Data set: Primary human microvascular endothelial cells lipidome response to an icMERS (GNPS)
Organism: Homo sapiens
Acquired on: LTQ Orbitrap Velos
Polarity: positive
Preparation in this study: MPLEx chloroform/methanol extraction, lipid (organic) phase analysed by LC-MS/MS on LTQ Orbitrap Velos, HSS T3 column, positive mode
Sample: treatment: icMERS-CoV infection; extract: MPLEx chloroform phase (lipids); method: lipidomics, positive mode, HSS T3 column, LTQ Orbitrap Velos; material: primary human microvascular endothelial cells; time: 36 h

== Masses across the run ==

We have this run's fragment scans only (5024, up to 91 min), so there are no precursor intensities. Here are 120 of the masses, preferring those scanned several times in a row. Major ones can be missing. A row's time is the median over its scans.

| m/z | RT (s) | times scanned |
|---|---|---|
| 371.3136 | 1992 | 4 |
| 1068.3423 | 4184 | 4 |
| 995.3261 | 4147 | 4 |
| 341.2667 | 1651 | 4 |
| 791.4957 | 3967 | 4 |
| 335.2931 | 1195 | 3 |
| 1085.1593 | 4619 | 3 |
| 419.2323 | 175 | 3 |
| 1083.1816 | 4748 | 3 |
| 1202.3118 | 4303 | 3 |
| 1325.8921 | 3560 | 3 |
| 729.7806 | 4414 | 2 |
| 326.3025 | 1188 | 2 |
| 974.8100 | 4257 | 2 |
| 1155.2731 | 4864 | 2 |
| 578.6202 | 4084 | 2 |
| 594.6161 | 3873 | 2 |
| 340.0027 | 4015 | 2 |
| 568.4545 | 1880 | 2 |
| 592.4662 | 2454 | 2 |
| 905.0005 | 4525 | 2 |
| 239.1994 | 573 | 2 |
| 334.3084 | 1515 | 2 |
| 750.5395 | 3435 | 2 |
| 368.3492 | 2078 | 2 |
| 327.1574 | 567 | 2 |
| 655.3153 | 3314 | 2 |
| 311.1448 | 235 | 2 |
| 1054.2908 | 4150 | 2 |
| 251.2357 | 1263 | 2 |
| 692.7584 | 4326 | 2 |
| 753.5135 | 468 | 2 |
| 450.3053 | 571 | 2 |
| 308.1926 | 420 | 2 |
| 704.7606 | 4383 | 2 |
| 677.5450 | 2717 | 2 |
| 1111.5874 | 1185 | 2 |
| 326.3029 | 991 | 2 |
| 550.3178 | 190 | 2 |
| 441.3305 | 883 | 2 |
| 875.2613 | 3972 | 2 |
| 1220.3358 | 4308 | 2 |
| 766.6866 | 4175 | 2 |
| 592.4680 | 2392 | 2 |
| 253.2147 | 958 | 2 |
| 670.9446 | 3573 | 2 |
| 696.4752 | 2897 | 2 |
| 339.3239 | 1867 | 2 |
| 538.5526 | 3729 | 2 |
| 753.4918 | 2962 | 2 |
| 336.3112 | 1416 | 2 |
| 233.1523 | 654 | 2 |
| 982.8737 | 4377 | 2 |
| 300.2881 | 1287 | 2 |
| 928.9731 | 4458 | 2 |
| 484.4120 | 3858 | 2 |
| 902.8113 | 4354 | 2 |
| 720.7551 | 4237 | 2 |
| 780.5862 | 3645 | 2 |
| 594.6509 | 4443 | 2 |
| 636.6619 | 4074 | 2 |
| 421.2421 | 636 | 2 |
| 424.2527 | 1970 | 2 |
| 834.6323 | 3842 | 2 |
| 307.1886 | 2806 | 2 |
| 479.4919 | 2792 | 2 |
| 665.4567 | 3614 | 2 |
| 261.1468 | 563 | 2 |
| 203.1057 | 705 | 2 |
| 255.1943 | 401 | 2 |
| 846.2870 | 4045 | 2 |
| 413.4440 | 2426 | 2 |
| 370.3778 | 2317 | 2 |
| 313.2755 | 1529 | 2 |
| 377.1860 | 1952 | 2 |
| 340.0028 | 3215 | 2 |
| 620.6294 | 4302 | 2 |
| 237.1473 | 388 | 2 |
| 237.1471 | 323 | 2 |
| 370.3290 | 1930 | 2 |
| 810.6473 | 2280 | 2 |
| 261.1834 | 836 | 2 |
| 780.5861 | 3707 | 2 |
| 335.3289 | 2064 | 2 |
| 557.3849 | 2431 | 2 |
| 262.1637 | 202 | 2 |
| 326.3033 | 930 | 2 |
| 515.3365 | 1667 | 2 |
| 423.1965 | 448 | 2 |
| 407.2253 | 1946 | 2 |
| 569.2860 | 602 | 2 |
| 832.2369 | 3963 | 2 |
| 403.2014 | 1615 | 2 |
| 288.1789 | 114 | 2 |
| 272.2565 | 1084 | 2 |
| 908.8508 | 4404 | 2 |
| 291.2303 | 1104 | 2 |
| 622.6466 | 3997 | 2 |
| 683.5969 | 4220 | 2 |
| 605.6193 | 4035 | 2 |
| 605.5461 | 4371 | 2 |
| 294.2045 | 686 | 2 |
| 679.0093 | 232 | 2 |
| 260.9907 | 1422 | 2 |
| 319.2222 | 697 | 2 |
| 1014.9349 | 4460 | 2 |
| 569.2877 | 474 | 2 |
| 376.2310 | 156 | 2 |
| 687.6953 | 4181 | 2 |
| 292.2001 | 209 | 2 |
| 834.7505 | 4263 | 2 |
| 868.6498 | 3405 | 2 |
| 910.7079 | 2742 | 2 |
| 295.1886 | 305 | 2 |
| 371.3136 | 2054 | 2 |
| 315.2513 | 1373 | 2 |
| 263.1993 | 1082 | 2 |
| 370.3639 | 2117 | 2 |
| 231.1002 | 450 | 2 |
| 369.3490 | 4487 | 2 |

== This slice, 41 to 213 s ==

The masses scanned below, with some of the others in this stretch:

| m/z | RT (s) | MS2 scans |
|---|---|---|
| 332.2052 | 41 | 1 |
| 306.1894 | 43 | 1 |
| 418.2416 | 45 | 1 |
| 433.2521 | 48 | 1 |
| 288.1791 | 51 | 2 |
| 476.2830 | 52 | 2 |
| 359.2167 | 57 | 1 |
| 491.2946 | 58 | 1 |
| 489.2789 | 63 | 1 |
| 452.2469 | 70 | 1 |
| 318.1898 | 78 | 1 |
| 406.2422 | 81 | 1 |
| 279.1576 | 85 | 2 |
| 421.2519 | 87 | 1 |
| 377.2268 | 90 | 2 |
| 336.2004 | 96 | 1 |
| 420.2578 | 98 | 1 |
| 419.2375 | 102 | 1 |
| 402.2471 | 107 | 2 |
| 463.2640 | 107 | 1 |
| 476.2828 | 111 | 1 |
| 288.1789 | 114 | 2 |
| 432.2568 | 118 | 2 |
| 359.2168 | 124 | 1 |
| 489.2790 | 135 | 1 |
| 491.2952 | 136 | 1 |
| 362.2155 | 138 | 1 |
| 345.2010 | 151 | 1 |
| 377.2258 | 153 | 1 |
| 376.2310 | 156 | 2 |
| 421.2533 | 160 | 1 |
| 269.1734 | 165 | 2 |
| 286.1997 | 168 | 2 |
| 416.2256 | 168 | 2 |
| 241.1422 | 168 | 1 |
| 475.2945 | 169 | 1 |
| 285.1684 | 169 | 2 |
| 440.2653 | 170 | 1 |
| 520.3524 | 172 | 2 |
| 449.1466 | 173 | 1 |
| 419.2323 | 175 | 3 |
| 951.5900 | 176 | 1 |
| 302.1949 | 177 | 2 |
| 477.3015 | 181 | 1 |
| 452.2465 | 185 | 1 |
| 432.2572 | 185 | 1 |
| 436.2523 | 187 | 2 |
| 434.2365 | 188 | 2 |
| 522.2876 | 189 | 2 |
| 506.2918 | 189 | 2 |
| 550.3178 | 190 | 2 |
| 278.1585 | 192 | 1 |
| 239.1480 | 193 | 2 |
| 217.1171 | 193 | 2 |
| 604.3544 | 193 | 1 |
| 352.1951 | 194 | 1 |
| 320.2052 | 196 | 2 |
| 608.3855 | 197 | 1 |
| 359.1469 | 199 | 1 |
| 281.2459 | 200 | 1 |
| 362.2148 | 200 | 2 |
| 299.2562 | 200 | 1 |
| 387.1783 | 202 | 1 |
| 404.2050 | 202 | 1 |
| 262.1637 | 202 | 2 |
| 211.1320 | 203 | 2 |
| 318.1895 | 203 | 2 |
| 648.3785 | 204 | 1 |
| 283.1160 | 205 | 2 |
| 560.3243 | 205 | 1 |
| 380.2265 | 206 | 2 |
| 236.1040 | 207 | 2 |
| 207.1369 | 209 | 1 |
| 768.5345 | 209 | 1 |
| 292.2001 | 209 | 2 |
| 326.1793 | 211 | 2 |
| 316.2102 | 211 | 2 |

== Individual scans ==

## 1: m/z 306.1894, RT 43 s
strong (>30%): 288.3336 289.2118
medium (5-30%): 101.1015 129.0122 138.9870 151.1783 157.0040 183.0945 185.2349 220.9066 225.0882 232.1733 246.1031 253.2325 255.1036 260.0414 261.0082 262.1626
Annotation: Ion formula probably C14H28NO6+. This ion alone may not settle the call. Some main peaks are unassigned, so the spectrum may be mixed.

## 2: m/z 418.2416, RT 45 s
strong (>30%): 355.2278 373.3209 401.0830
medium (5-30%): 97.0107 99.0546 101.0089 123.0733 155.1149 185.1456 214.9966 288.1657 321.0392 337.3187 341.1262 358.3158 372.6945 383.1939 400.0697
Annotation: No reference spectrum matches. No formula scored well. Fragments with one fitting formula: 99.0546 C4H7N2O+.

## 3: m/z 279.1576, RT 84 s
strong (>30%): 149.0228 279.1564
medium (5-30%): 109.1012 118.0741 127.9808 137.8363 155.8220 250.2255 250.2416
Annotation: C16H23O4+; most likely C16H22O4 as [M+H]+. No structure assigned. Confidence 0.98. Class: Benzene and substituted derivatives.
Peaks:
  279.1564: C16H23O4+ precursor
  149.0228: C8H5O3+ (C8H18O lost)
  109.1012: C8H13+ (C8H10O4 lost)

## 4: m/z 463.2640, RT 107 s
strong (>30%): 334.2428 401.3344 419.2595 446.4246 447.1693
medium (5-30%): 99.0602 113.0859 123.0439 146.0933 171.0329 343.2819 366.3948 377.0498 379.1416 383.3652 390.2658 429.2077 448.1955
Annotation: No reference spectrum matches. No formula scored well. Fragments with one fitting formula: 123.0439 C7H7O2+.

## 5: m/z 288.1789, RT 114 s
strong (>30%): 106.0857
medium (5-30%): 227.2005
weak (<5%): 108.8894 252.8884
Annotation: The ion is C14H26NO5+. Confidence 0.94.
Peaks:
  106.0857: C4H12NO2+ (C10H14O3 lost)

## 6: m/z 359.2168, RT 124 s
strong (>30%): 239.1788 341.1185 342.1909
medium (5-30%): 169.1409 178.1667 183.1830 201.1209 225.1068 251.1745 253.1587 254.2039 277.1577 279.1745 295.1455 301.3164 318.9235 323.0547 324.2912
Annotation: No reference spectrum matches. No formula scored well. Precursor loses NH3 to 342.1909.

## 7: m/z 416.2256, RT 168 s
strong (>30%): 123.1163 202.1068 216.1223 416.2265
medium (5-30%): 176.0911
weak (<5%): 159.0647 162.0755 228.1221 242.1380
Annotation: Ion formula probably C20H34NO8+. Confidence 0.51.
Peaks:
  416.2265: C20H34NO8+ precursor
  242.1380: C12H20NO4+ (C8H14O4 lost)
  216.1223: C10H18NO4+
  202.1068: C9H16NO4+
  176.0911: C7H14NO4+
  159.0647: C7H11O4+
  123.1163: C9H15+

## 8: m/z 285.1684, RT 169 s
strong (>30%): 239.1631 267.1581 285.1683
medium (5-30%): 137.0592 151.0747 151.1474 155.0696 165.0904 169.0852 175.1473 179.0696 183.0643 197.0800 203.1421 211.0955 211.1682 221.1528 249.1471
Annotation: C15H25O5+; most likely C15H24O5 as [M+H]+. No structure assigned. Confidence 0.95.
Peaks:
  285.1683: C15H25O5+ precursor
  267.1581: C15H23O4+ (H2O lost)
  249.1471: C15H21O3+ (2 H2O lost)
  239.1631: C14H23O3+ (CH2O2 lost)
  221.1528: C14H21O2+ (CH2O2 + H2O lost)
  211.1682: C13H23O2+ (C2H2O3 lost)
  211.0955: C11H15O4+ (C4H10O lost)
  203.1421: C14H19O+
  197.0800: C10H13O4+ (C5H12O lost)
  183.0643: C9H11O4+ (C6H14O lost)
  175.1473: C13H19+ (C2H6O5 lost)
  169.0852: C9H13O3+ (C6H12O2 lost)
  165.0904: C10H13O2+ (C5H12O3 lost)
  155.0696: C8H11O3+ (C7H14O2 lost)
  151.1474: C11H19+ (C4H6O5 lost)
  151.0747: C9H11O2+ (C6H14O3 lost)
  137.0592: C8H9O2+ (C7H16O3 lost)

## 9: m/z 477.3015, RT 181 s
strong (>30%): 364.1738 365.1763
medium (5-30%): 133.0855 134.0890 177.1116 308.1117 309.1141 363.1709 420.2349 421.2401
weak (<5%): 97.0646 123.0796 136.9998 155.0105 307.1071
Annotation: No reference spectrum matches. No formula scored well. Precursor loses C4H8 to 421.2401. Fragments with one fitting formula: 133.0855 C6H13O3+. Often a marker: 133.0855 (polyethylene glycol unit); isomers are possible.

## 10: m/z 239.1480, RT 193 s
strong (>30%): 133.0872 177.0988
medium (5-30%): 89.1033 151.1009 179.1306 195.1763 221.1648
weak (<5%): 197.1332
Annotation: The ion is C10H23O6+. A better scan would help confirm this.

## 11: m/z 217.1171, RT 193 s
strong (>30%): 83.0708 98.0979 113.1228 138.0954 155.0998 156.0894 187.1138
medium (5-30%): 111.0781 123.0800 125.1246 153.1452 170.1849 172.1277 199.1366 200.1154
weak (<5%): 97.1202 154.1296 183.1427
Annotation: Ion formula probably C9H17N2O4+. Some main peaks are unassigned, so the spectrum may be mixed.

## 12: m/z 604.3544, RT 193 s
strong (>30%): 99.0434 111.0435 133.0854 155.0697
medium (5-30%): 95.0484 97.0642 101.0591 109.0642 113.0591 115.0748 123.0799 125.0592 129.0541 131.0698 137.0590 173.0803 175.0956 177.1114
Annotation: C26H54NO14+; most likely C26H50O14 as [M+NH4]+. No structure assigned. Confidence 0.75.
Peaks:
  177.1114: C8H17O4+
  175.0956: C8H15O4+
  173.0803: C8H13O4+
  155.0697: C8H11O3+
  137.0590: C8H9O2+
  133.0854: C6H13O3+
  131.0698: C6H11O3+
  129.0541: C6H9O3+
  125.0592: C7H9O2+
  123.0799: C8H11O+
  115.0748: C6H11O2+
  113.0591: C6H9O2+
  111.0435: C6H7O2+
  109.0642: C7H9O+
  101.0591: C5H9O2+
  99.0434: C5H7O2+
  97.0642: C6H9O+
  95.0484: C6H7O+

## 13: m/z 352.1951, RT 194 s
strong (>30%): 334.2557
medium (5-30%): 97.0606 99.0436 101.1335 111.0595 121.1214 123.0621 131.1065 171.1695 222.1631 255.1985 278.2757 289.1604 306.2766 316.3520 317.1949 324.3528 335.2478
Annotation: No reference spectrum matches. No formula scored well. Fragments with one fitting formula: 131.1065 C7H15O2+, 99.0436 C5H7O2+.

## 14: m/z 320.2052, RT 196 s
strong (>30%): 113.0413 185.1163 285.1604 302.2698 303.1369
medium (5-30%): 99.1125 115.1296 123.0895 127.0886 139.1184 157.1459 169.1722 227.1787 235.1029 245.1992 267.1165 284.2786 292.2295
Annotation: Ion formula probably C15H30NO6+. A better scan would help confirm this. Some main peaks are unassigned, so the spectrum may be mixed.

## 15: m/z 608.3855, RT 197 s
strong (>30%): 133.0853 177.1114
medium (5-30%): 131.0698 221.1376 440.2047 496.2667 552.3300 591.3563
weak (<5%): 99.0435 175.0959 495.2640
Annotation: Tentatively HO-PEG13-OH, OCCOCCOCCOCCOCCOCCOCCOCCOCCOCCOCCOCCOCCO (C26H54O14, [M+NH4]+). Confidence 0.59. Class: Organooxygen compounds.
Candidates for C26H54O14 [M+NH4]+, with the chance of each:
  HO-PEG13-OH, OCCOCCOCCOCCOCCOCCOCCOCCOCCOCCOCCOCCOCCO, p=0.59
  other, p=0.41
Peaks:
  591.3563: C26H55O14+ (NH3 lost)
  221.1376: C10H21O5+
  177.1114: C8H17O4+
  175.0959: C8H15O4+
  133.0853: C6H13O3+
  131.0698: C6H11O3+

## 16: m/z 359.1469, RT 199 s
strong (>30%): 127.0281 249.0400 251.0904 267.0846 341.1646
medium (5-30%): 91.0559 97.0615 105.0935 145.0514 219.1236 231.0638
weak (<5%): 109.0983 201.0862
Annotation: The ion is C20H23O6+. A better scan would help confirm this.

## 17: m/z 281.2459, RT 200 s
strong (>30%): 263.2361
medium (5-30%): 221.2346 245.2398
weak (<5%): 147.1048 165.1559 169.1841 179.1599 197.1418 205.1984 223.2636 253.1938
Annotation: C18H33O2+; most likely C18H32O2 as [M+H]+. No structure assigned. Confidence 0.73.
Candidates for C18H32O2 [M+H]+, with the chance of each:
  Chaulmoogric Acid, O=C(O)CCCCCCCCCCCCC1C=CCC1, p=0.07
  CC(=O)CCC1C(C)CCC2(O)C(C)(C)CCCC12C, p=0.05
  other, p=0.88
Peaks:
  263.2361: C18H31O+ (H2O lost)

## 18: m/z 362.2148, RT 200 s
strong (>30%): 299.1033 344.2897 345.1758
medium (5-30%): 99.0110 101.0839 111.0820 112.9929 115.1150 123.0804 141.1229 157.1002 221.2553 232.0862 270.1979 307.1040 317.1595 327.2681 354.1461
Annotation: Ion formula probably C17H32NO7+. A better scan would help confirm this.

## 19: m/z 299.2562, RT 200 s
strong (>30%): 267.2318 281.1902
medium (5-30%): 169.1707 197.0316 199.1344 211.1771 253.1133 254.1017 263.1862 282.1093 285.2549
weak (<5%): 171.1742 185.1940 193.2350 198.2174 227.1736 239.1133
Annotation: Ion formula probably C18H35O3+. Some main peaks are unassigned, so the spectrum may be mixed.

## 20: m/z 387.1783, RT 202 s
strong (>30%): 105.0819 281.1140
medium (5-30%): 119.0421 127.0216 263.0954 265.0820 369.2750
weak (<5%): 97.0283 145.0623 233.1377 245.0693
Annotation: Ion formula probably C22H27O6+. A better scan would help confirm this. Some main peaks are unassigned, so the spectrum may be mixed.

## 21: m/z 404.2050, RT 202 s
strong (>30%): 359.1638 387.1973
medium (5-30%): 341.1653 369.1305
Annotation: The ion is C22H30NO6+. A better scan would help confirm this. Some main peaks are unassigned, so the spectrum may be mixed.

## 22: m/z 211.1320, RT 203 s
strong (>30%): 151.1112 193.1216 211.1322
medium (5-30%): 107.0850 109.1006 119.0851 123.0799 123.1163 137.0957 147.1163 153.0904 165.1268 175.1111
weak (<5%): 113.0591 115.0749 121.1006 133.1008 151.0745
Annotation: C12H19O3+; most likely C12H18O3 as [M+H]+. No structure assigned. Confidence 0.85.
Peaks:
  211.1322: C12H19O3+ precursor
  193.1216: C12H17O2+ (H2O lost)
  175.1111: C12H15O+ (2 H2O lost)
  165.1268: C11H17O+ (CH2O2 lost)
  153.0904: C9H13O2+ (C3H6O lost)
  151.1112: C10H15O+ (C2H4O2 lost)
  147.1163: C11H15+ (CH2O2 + H2O lost)
  137.0957: C9H13O+ (C3H6O2 lost)
  123.1163: C9H15+ (C3H4O3 lost)
  123.0799: C8H11O+ (C4H8O2 lost)
  121.1006: C9H13+ (C3H6O3 lost)
  119.0851: C9H11+ (C3H8O3 lost)
  115.0749: C6H11O2+ (C6H8O lost)
  109.1006: C8H13+ (C4H6O3 lost)
  107.0850: C8H11+ (C4H8O3 lost)

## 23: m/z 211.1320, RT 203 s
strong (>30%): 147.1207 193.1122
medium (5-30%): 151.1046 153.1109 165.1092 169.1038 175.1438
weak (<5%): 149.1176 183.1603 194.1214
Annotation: The ion is C12H19O3+. A better scan would help confirm this. Some main peaks are unassigned, so the spectrum may be mixed.

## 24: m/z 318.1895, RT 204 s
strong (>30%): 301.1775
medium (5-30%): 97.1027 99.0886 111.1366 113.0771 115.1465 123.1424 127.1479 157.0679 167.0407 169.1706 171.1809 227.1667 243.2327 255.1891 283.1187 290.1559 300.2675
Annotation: Ion formula probably C15H28NO6+. A better scan would help confirm this. Some main peaks are unassigned, so the spectrum may be mixed.

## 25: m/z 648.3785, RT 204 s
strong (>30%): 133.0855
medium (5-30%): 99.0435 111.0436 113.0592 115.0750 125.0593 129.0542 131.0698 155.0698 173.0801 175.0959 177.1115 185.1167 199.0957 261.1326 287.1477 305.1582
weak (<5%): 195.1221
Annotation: C28H58NO15+; most likely C28H54O15 as [M+NH4]+. No structure assigned. Confidence 0.78.
Peaks:
  305.1582: C14H25O7+
  287.1477: C14H23O6+
  261.1326: C12H21O6+
  199.0957: C10H15O4+
  195.1221: C8H19O5+
  185.1167: C10H17O3+
  177.1115: C8H17O4+
  175.0959: C8H15O4+
  173.0801: C8H13O4+
  155.0698: C8H11O3+
  133.0855: C6H13O3+
  131.0698: C6H11O3+
  129.0542: C6H9O3+
  125.0593: C7H9O2+
  115.0750: C6H11O2+
  113.0592: C6H9O2+
  111.0436: C6H7O2+
  99.0435: C5H7O2+

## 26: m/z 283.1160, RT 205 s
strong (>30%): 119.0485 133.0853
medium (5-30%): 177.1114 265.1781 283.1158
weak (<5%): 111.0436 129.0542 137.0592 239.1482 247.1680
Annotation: The ion is C14H19O6+. Confidence 1.00.
Peaks:
  283.1158: C14H19O6+ precursor
  137.0592: C8H9O2+ (C6H10O4 lost)
  133.0853: C6H13O3+ (C8H6O3 lost)
  119.0485: C8H7O+ (C6H12O5 lost)
  111.0436: C6H7O2+ (C8H12O4 lost)

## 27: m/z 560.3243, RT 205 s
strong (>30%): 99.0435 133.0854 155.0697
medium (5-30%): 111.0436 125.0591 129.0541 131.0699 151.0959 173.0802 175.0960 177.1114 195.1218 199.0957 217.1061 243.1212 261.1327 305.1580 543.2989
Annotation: C24H50NO13+; most likely C24H46O13 as [M+NH4]+. No structure assigned. Confidence 0.81.
Peaks:
  543.2989: C24H47O13+ (NH3 lost)
  305.1580: C14H25O7+
  261.1327: C12H21O6+
  243.1212: C12H19O5+
  217.1061: C10H17O5+
  199.0957: C10H15O4+
  195.1218: C8H19O5+
  177.1114: C8H17O4+
  175.0960: C8H15O4+
  173.0802: C8H13O4+
  155.0697: C8H11O3+
  151.0959: C6H15O4+
  133.0854: C6H13O3+
  131.0699: C6H11O3+
  129.0541: C6H9O3+
  125.0591: C7H9O2+
  111.0436: C6H7O2+
  99.0435: C5H7O2+

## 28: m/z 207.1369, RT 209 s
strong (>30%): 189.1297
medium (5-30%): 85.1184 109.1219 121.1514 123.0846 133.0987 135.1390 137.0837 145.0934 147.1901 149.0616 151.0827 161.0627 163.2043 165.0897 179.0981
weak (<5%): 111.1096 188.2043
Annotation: Ion formula probably C13H19O2+.

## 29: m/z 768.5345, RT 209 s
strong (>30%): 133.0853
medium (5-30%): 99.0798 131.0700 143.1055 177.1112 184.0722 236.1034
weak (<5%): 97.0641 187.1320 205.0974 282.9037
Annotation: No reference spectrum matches. No formula scored well. Fragments with one fitting formula: 133.0853 C6H13O3+, 131.0700 C6H11O3+, 99.0798 C6H11O+. Often a marker: 133.0853 (polyethylene glycol unit); isomers are possible.

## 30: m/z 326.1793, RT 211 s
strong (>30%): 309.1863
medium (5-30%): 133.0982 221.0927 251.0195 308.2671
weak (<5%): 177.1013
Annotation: The ion is C13H28NO8+. A better scan would help confirm this. Some main peaks are unassigned, so the spectrum may be mixed.

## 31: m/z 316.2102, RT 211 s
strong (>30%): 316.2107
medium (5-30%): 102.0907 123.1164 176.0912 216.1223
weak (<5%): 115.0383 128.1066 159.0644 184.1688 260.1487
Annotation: Tentatively COC(=O)CCC(=O)OCCN1C(C)(C)CC(O)CC1(C)C or a related isomer (C16H29NO5, [M+H]+). Confidence 0.52. Class: Fatty Acyls.
Candidates for C16H29NO5 [M+H]+, with the chance of each:
  COC(=O)CCC(=O)OCCN1C(C)(C)CC(O)CC1(C)C, p=0.37
  C=C(CC(=O)OC)OOCCN1C(C)(C)CC(O)CC1(C)C, p=0.07
  COC(=O)CCC(=O)OCCN1C(C)(C)CCC(O)C1(C)C, p=0.05
  other, p=0.51
Peaks:
  316.2107: C16H30NO5+ precursor
  216.1223: C10H18NO4+ (C6H12O lost)
  184.1688: C11H22NO+ (C5H8O4 lost)
  176.0912: C7H14NO4+ (C9H16O lost)
  159.0644: C7H11O4+ (C9H19NO lost)
  123.1164: C9H15+ (C7H15NO5 lost)
  102.0907: C5H12NO+

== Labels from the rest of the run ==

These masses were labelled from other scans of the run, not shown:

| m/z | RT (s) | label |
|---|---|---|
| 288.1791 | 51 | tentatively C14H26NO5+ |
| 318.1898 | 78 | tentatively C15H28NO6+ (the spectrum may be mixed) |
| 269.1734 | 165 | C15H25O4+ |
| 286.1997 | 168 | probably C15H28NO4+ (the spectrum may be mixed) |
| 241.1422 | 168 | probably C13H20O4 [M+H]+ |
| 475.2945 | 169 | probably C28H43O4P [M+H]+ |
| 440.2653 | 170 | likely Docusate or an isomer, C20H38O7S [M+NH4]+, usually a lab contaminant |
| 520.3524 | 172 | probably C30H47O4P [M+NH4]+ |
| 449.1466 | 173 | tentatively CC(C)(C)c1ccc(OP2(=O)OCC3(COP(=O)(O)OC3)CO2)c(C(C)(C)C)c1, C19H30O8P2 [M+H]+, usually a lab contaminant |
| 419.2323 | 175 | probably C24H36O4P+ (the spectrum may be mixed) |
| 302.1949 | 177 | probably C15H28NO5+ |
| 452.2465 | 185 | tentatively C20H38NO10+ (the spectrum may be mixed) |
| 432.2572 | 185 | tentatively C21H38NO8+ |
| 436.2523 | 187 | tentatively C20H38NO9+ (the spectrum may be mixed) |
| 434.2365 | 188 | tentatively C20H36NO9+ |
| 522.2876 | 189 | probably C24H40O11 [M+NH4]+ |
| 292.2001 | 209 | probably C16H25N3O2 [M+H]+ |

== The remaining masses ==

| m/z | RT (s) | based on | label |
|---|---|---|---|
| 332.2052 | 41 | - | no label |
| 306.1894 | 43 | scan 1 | tentatively C14H28NO6+ (the spectrum may be mixed) |
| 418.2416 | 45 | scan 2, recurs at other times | no label (perhaps background, or a peak's tail) |
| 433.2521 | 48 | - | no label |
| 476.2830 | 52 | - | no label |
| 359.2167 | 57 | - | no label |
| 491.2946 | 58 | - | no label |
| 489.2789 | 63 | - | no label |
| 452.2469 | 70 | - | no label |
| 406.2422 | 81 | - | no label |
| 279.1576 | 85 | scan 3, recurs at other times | probably C16H22O4 [M+H]+ (perhaps background, or a peak's tail) |
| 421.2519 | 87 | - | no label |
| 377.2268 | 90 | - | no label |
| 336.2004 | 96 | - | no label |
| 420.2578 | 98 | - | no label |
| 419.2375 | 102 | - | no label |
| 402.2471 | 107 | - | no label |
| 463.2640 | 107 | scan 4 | no label |
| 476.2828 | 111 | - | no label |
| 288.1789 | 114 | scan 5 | C14H26NO5+ |
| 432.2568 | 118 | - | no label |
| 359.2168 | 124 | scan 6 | no label |
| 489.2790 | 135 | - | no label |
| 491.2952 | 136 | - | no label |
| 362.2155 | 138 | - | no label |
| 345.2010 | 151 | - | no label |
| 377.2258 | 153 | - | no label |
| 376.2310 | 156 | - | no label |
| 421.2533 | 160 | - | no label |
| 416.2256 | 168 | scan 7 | tentatively C20H34NO8+ |
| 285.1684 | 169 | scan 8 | probably C15H24O5 [M+H]+ |
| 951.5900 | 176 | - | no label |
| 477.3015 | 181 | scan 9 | no label |
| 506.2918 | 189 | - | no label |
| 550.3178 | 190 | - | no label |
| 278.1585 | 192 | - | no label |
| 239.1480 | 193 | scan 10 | probably C10H23O6+ |
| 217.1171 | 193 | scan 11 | tentatively C9H17N2O4+ (the spectrum may be mixed) |
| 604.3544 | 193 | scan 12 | probably C26H50O14 [M+NH4]+ |
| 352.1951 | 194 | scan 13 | no label |
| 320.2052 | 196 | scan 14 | tentatively C15H30NO6+ (the spectrum may be mixed) |
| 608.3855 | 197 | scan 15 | tentatively HO-PEG13-OH, C26H54O14 [M+NH4]+, usually a lab contaminant |
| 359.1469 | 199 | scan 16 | probably C20H23O6+ |
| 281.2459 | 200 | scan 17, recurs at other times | probably C18H32O2 [M+H]+ (perhaps background, or a peak's tail) |
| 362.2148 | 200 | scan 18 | tentatively C17H32NO7+ |
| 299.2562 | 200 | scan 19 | tentatively C18H35O3+ (the spectrum may be mixed) |
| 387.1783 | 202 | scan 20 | tentatively C22H27O6+ (the spectrum may be mixed) |
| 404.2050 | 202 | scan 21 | probably C22H30NO6+ (the spectrum may be mixed) |
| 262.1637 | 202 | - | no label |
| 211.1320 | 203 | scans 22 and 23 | probably C12H18O3 [M+H]+ |
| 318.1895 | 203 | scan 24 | tentatively C15H28NO6+ (the spectrum may be mixed) |
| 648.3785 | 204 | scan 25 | probably C28H54O15 [M+NH4]+ |
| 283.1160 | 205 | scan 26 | C14H19O6+ |
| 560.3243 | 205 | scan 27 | probably C24H46O13 [M+NH4]+ |
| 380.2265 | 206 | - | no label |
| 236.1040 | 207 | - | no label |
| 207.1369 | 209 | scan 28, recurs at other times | tentatively C13H19O2+ (perhaps background, or a peak's tail) |
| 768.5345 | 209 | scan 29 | no label |
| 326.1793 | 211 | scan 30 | probably C13H28NO8+ (the spectrum may be mixed) |
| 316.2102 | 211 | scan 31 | tentatively COC(=O)CCC(=O)OCCN1C(C)(C)CC(O)CC1(C)C or an isomer, C16H29NO5 [M+H]+, usually a lab contaminant |